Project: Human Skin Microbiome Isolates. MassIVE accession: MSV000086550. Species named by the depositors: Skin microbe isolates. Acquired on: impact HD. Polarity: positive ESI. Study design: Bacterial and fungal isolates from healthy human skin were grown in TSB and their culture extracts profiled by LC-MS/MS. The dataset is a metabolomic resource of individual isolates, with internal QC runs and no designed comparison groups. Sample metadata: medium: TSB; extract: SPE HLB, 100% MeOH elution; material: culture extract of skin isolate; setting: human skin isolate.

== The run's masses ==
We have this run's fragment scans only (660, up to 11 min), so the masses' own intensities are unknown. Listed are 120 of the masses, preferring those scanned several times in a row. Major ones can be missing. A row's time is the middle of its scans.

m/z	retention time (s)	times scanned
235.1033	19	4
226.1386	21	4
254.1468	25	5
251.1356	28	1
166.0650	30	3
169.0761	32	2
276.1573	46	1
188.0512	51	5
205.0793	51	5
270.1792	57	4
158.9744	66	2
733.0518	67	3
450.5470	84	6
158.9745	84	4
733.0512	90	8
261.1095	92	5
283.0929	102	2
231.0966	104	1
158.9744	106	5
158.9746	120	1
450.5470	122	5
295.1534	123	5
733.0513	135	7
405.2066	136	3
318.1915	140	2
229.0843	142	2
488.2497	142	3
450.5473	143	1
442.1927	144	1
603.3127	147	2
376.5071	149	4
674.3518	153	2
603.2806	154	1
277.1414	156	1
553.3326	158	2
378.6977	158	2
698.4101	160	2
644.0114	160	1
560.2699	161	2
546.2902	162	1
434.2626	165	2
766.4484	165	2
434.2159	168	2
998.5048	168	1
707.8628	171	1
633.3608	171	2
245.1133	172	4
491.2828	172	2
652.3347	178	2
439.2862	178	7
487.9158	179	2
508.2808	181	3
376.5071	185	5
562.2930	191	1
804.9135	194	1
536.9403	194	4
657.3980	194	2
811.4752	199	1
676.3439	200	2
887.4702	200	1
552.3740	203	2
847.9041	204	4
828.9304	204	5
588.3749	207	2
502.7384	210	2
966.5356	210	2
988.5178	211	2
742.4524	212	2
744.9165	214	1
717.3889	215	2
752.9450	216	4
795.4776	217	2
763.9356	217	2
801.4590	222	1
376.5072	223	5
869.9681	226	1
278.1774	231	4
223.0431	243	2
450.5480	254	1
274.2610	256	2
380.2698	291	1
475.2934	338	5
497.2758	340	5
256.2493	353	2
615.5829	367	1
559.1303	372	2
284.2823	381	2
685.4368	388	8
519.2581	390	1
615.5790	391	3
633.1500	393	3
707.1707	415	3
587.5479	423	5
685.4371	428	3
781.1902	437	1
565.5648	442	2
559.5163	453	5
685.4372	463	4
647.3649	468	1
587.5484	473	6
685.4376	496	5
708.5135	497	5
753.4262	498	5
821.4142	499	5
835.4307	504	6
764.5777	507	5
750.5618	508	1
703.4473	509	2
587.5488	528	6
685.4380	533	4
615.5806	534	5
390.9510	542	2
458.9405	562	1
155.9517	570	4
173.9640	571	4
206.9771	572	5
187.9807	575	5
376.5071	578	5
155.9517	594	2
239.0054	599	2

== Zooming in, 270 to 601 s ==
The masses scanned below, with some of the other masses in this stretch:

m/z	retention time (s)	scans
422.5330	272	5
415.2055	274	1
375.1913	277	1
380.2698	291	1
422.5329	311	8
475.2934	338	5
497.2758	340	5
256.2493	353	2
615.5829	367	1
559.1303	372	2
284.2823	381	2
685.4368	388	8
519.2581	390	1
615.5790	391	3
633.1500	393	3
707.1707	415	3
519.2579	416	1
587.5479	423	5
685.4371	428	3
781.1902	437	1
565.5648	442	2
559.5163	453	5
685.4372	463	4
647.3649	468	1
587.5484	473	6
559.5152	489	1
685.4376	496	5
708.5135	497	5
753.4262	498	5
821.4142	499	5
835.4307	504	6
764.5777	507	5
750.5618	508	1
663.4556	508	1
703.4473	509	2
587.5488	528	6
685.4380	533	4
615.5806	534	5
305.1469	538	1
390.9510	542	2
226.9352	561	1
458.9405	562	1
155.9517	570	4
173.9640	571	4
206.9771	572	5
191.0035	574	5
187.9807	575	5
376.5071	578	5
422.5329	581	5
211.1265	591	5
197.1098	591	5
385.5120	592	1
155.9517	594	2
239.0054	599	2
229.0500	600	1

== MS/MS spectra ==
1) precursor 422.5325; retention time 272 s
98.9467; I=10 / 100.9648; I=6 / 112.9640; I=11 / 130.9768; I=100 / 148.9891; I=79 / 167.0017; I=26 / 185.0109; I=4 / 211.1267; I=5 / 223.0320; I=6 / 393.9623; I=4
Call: Reads as inorganic or metal-containing ion. (p = 0.80)

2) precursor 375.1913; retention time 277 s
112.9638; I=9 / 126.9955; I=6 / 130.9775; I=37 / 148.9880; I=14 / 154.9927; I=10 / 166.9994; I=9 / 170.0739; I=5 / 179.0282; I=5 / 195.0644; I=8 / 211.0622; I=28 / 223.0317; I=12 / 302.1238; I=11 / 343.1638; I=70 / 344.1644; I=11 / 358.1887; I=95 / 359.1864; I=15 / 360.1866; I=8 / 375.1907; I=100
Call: Best ion formula, uncertain: C20H27N2O5+. This ion alone may not settle the call.

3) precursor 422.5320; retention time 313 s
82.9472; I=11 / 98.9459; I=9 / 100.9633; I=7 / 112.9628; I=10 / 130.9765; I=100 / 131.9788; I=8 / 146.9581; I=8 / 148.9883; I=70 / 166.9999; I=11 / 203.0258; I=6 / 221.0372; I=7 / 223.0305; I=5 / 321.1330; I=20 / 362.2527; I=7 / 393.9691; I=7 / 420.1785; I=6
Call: Reads as inorganic or metal-containing ion. This scan alone may not settle the call. (p = 0.78)

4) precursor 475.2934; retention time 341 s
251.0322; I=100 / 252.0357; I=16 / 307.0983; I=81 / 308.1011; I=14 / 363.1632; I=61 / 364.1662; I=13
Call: Best ion formula, uncertain: C26H35N8O+. This ion alone may not settle the call. Some main peaks are unassigned, so the spectrum may be mixed.

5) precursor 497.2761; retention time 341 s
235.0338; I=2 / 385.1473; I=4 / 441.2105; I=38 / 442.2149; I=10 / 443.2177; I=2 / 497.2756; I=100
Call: Best ion formula, uncertain: C26H34N8NaO+. This scan alone may not settle the call.

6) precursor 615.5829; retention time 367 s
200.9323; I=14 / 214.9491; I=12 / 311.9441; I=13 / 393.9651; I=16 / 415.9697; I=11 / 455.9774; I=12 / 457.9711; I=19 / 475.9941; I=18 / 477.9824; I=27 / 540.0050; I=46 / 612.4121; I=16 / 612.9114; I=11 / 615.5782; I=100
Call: Reads as inorganic or metal-containing ion. (p = 0.65)

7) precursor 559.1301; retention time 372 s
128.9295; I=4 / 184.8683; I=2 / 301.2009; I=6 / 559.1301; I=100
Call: Best ion formula, uncertain: C26H25ClN6NaO3S+. This scan alone may not settle the call.

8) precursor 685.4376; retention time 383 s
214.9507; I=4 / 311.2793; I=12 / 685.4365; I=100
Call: Best ion formula, uncertain: C42H63NaO4P+. This ion alone may not settle the call.

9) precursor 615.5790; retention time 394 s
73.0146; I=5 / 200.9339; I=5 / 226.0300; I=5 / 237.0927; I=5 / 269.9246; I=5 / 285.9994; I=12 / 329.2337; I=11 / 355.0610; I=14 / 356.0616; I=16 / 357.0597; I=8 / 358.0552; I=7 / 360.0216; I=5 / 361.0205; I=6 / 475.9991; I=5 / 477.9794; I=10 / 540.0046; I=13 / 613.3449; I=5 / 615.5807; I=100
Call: Reads as inorganic or metal-containing ion. This scan alone may not settle the call. (p = 0.78)

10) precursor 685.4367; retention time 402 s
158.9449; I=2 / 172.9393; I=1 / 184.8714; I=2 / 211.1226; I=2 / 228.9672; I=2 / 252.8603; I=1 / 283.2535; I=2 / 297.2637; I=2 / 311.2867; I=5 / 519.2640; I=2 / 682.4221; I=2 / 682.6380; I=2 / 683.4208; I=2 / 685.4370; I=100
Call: Best ion formula, uncertain: C42H63NaO4P+. This scan alone may not settle the call.

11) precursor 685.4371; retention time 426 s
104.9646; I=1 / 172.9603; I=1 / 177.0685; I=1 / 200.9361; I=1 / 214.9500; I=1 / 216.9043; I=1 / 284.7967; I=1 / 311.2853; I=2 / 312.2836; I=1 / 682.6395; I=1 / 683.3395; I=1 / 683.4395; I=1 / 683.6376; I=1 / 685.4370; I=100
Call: Best ion formula, uncertain: C37H67O7P2+. This scan alone may not settle the call.

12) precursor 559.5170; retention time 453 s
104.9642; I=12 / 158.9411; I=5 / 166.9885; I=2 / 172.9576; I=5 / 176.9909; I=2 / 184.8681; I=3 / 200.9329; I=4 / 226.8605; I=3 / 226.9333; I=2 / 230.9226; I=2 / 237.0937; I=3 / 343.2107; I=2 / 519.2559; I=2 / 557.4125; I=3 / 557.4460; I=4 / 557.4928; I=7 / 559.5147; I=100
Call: Reads as inorganic or metal-containing ion. This scan alone may not settle the call. (p = 0.78)

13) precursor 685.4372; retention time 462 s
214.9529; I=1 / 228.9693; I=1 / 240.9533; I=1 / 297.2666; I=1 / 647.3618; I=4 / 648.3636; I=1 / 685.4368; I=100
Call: Best ion formula, uncertain: C42H63NaO4P+. This ion alone may not settle the call.

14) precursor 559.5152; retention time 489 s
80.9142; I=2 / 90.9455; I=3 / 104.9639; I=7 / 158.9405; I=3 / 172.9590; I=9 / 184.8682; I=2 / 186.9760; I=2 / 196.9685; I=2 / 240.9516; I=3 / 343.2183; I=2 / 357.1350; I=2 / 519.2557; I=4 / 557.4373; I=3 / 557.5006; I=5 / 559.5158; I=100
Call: Reads as inorganic or metal-containing ion. (p = 0.80)

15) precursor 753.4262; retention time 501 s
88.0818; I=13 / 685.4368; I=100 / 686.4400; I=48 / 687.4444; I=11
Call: Ranked ion formulas (unconfirmed): C40H67O9P2+, score 0.08.

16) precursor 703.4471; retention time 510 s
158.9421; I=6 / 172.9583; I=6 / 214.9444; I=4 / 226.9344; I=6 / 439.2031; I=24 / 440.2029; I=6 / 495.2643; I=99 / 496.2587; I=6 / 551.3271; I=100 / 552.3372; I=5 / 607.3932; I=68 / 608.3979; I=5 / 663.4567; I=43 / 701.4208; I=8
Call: Best ion formula, uncertain: C42H65NaO5P+. (p = 0.87).
Assigned peaks: 439.2031 = C26H32O4P+ | 607.3932 = C38H56O4P+

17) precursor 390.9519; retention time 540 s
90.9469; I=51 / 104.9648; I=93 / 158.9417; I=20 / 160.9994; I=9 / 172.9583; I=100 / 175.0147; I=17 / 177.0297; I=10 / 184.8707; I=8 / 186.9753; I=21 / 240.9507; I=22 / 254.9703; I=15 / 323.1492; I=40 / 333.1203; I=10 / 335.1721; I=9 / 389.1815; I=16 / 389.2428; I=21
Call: Reads as inorganic or metal-containing ion. (p = 0.80)

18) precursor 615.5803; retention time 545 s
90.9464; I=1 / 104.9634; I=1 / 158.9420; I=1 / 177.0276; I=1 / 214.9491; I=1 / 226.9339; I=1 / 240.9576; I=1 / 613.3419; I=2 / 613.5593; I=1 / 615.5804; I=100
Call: Reads as inorganic or metal-containing ion. (p = 0.65)

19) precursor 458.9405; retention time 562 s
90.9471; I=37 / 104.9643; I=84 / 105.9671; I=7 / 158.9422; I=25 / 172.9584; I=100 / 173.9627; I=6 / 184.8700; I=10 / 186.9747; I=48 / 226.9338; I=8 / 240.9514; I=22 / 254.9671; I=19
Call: Reads as inorganic or metal-containing ion. (p = 0.80)

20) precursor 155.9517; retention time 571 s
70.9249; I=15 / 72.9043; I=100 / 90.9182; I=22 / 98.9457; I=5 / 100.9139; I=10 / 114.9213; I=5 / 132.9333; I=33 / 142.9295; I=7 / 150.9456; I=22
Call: Reads as inorganic or metal-containing ion. (p = 0.80)

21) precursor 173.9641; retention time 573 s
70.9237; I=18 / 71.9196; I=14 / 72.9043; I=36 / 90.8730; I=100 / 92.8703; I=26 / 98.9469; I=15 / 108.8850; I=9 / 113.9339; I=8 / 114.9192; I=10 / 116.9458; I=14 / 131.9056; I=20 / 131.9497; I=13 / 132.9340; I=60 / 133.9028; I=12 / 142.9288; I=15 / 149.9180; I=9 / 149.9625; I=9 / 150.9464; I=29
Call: Reads as inorganic or metal-containing ion. (p = 0.80)

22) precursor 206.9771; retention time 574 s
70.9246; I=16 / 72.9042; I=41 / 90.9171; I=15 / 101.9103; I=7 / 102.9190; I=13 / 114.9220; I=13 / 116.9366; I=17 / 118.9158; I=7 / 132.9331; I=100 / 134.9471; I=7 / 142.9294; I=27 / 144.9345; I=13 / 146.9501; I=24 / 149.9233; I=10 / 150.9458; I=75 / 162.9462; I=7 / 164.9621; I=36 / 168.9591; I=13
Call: Reads as inorganic or metal-containing ion. (p = 0.80)

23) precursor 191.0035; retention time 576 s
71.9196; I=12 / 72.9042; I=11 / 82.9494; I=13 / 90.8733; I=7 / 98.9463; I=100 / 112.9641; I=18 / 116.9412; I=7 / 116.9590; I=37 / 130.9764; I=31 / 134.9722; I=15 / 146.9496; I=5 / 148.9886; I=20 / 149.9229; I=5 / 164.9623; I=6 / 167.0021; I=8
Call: Reads as inorganic or metal-containing ion. (p = 0.80)

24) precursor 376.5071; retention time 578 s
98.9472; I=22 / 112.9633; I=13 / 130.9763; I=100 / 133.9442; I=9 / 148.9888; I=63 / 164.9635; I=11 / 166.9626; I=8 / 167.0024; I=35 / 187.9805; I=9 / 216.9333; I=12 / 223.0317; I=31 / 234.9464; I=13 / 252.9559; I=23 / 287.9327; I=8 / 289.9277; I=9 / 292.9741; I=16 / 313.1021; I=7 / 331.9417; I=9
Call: Reads as inorganic or metal-containing ion. (p = 0.80)

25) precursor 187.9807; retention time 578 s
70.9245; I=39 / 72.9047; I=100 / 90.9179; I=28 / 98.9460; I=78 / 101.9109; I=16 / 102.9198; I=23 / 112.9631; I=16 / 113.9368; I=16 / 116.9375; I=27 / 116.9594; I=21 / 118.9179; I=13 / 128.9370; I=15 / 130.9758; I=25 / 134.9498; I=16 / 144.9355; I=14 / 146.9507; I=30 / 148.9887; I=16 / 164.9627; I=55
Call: Reads as inorganic or metal-containing ion. (p = 0.80)

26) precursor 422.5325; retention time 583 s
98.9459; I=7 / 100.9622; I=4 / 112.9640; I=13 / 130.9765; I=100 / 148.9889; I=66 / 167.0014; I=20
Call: Reads as inorganic or metal-containing ion. (p = 0.80)

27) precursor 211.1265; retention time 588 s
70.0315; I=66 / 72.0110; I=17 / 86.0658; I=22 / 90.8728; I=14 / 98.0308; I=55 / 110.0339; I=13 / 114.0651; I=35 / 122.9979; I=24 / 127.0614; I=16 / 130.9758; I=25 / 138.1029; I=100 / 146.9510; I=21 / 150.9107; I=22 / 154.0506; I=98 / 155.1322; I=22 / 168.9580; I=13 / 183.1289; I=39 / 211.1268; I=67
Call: No confident match or formula.

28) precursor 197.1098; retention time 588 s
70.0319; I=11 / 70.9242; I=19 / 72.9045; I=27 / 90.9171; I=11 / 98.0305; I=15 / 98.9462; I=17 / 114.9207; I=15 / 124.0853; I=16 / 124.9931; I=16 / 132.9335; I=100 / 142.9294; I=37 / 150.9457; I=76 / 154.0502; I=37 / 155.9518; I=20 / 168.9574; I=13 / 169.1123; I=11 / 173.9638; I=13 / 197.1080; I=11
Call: Reads as inorganic or metal-containing ion. This scan alone may not settle the call. (p = 0.77)

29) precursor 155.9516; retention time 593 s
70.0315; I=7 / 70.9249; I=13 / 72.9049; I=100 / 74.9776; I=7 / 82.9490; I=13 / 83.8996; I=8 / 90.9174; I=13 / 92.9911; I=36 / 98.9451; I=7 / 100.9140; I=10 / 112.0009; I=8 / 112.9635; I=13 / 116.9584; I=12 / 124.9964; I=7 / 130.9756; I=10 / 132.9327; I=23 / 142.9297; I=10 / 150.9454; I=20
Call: Reads as inorganic or metal-containing ion. (p = 0.80)

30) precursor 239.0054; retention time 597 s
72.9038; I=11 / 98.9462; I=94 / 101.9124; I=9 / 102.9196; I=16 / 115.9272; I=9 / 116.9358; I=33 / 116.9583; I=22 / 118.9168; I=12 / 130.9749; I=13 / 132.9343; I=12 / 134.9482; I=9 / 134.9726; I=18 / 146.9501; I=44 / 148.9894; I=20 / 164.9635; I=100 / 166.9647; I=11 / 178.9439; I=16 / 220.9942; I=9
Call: Reads as inorganic or metal-containing ion. (p = 0.80)

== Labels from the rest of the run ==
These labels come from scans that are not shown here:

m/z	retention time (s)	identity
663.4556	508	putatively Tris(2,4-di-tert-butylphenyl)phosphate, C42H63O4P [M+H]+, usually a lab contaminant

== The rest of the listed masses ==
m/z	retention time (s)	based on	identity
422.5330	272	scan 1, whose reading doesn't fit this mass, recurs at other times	unknown (perhaps background, or a peak's tail)
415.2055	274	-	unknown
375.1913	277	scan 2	tentatively C20H27N2O5+
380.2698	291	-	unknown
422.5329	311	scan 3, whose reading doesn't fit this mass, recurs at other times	unknown (perhaps background, or a peak's tail)
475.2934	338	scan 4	tentatively C26H35N8O+ (the spectrum may be mixed)
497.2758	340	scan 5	tentatively C26H34N8NaO+
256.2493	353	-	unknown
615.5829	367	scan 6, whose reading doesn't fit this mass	unknown
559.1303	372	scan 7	tentatively C26H25ClN6NaO3S+
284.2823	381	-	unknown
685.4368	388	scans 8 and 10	tentatively C42H63NaO4P+
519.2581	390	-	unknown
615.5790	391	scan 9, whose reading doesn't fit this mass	unknown
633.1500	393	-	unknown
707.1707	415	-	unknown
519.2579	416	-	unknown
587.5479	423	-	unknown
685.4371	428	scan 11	tentatively C37H67O7P2+
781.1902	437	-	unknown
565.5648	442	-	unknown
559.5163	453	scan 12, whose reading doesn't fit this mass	unknown
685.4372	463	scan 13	tentatively C42H63NaO4P+
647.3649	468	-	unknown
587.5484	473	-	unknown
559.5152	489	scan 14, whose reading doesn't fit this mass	unknown
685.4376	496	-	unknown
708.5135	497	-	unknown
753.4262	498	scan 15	unknown
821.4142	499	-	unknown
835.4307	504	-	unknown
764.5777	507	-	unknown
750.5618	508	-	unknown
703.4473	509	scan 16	tentatively C42H65NaO5P+
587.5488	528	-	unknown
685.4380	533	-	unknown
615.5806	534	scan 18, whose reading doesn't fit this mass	unknown
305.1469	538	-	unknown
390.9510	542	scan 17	probably an inorganic or metal-containing ion
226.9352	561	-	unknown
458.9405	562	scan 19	probably an inorganic or metal-containing ion
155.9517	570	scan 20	probably an inorganic or metal-containing ion
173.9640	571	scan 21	probably an inorganic or metal-containing ion
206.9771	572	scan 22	probably an inorganic or metal-containing ion
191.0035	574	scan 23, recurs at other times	probably an inorganic or metal-containing ion (perhaps background, or a peak's tail)
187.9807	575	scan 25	probably an inorganic or metal-containing ion
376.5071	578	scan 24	probably an inorganic or metal-containing ion
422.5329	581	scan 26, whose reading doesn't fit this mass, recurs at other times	unknown (perhaps background, or a peak's tail)
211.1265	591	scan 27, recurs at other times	unknown (perhaps background, or a peak's tail)
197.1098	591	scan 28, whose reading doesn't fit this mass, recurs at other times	unknown (perhaps background, or a peak's tail)
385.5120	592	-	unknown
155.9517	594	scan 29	probably an inorganic or metal-containing ion
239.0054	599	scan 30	probably an inorganic or metal-containing ion
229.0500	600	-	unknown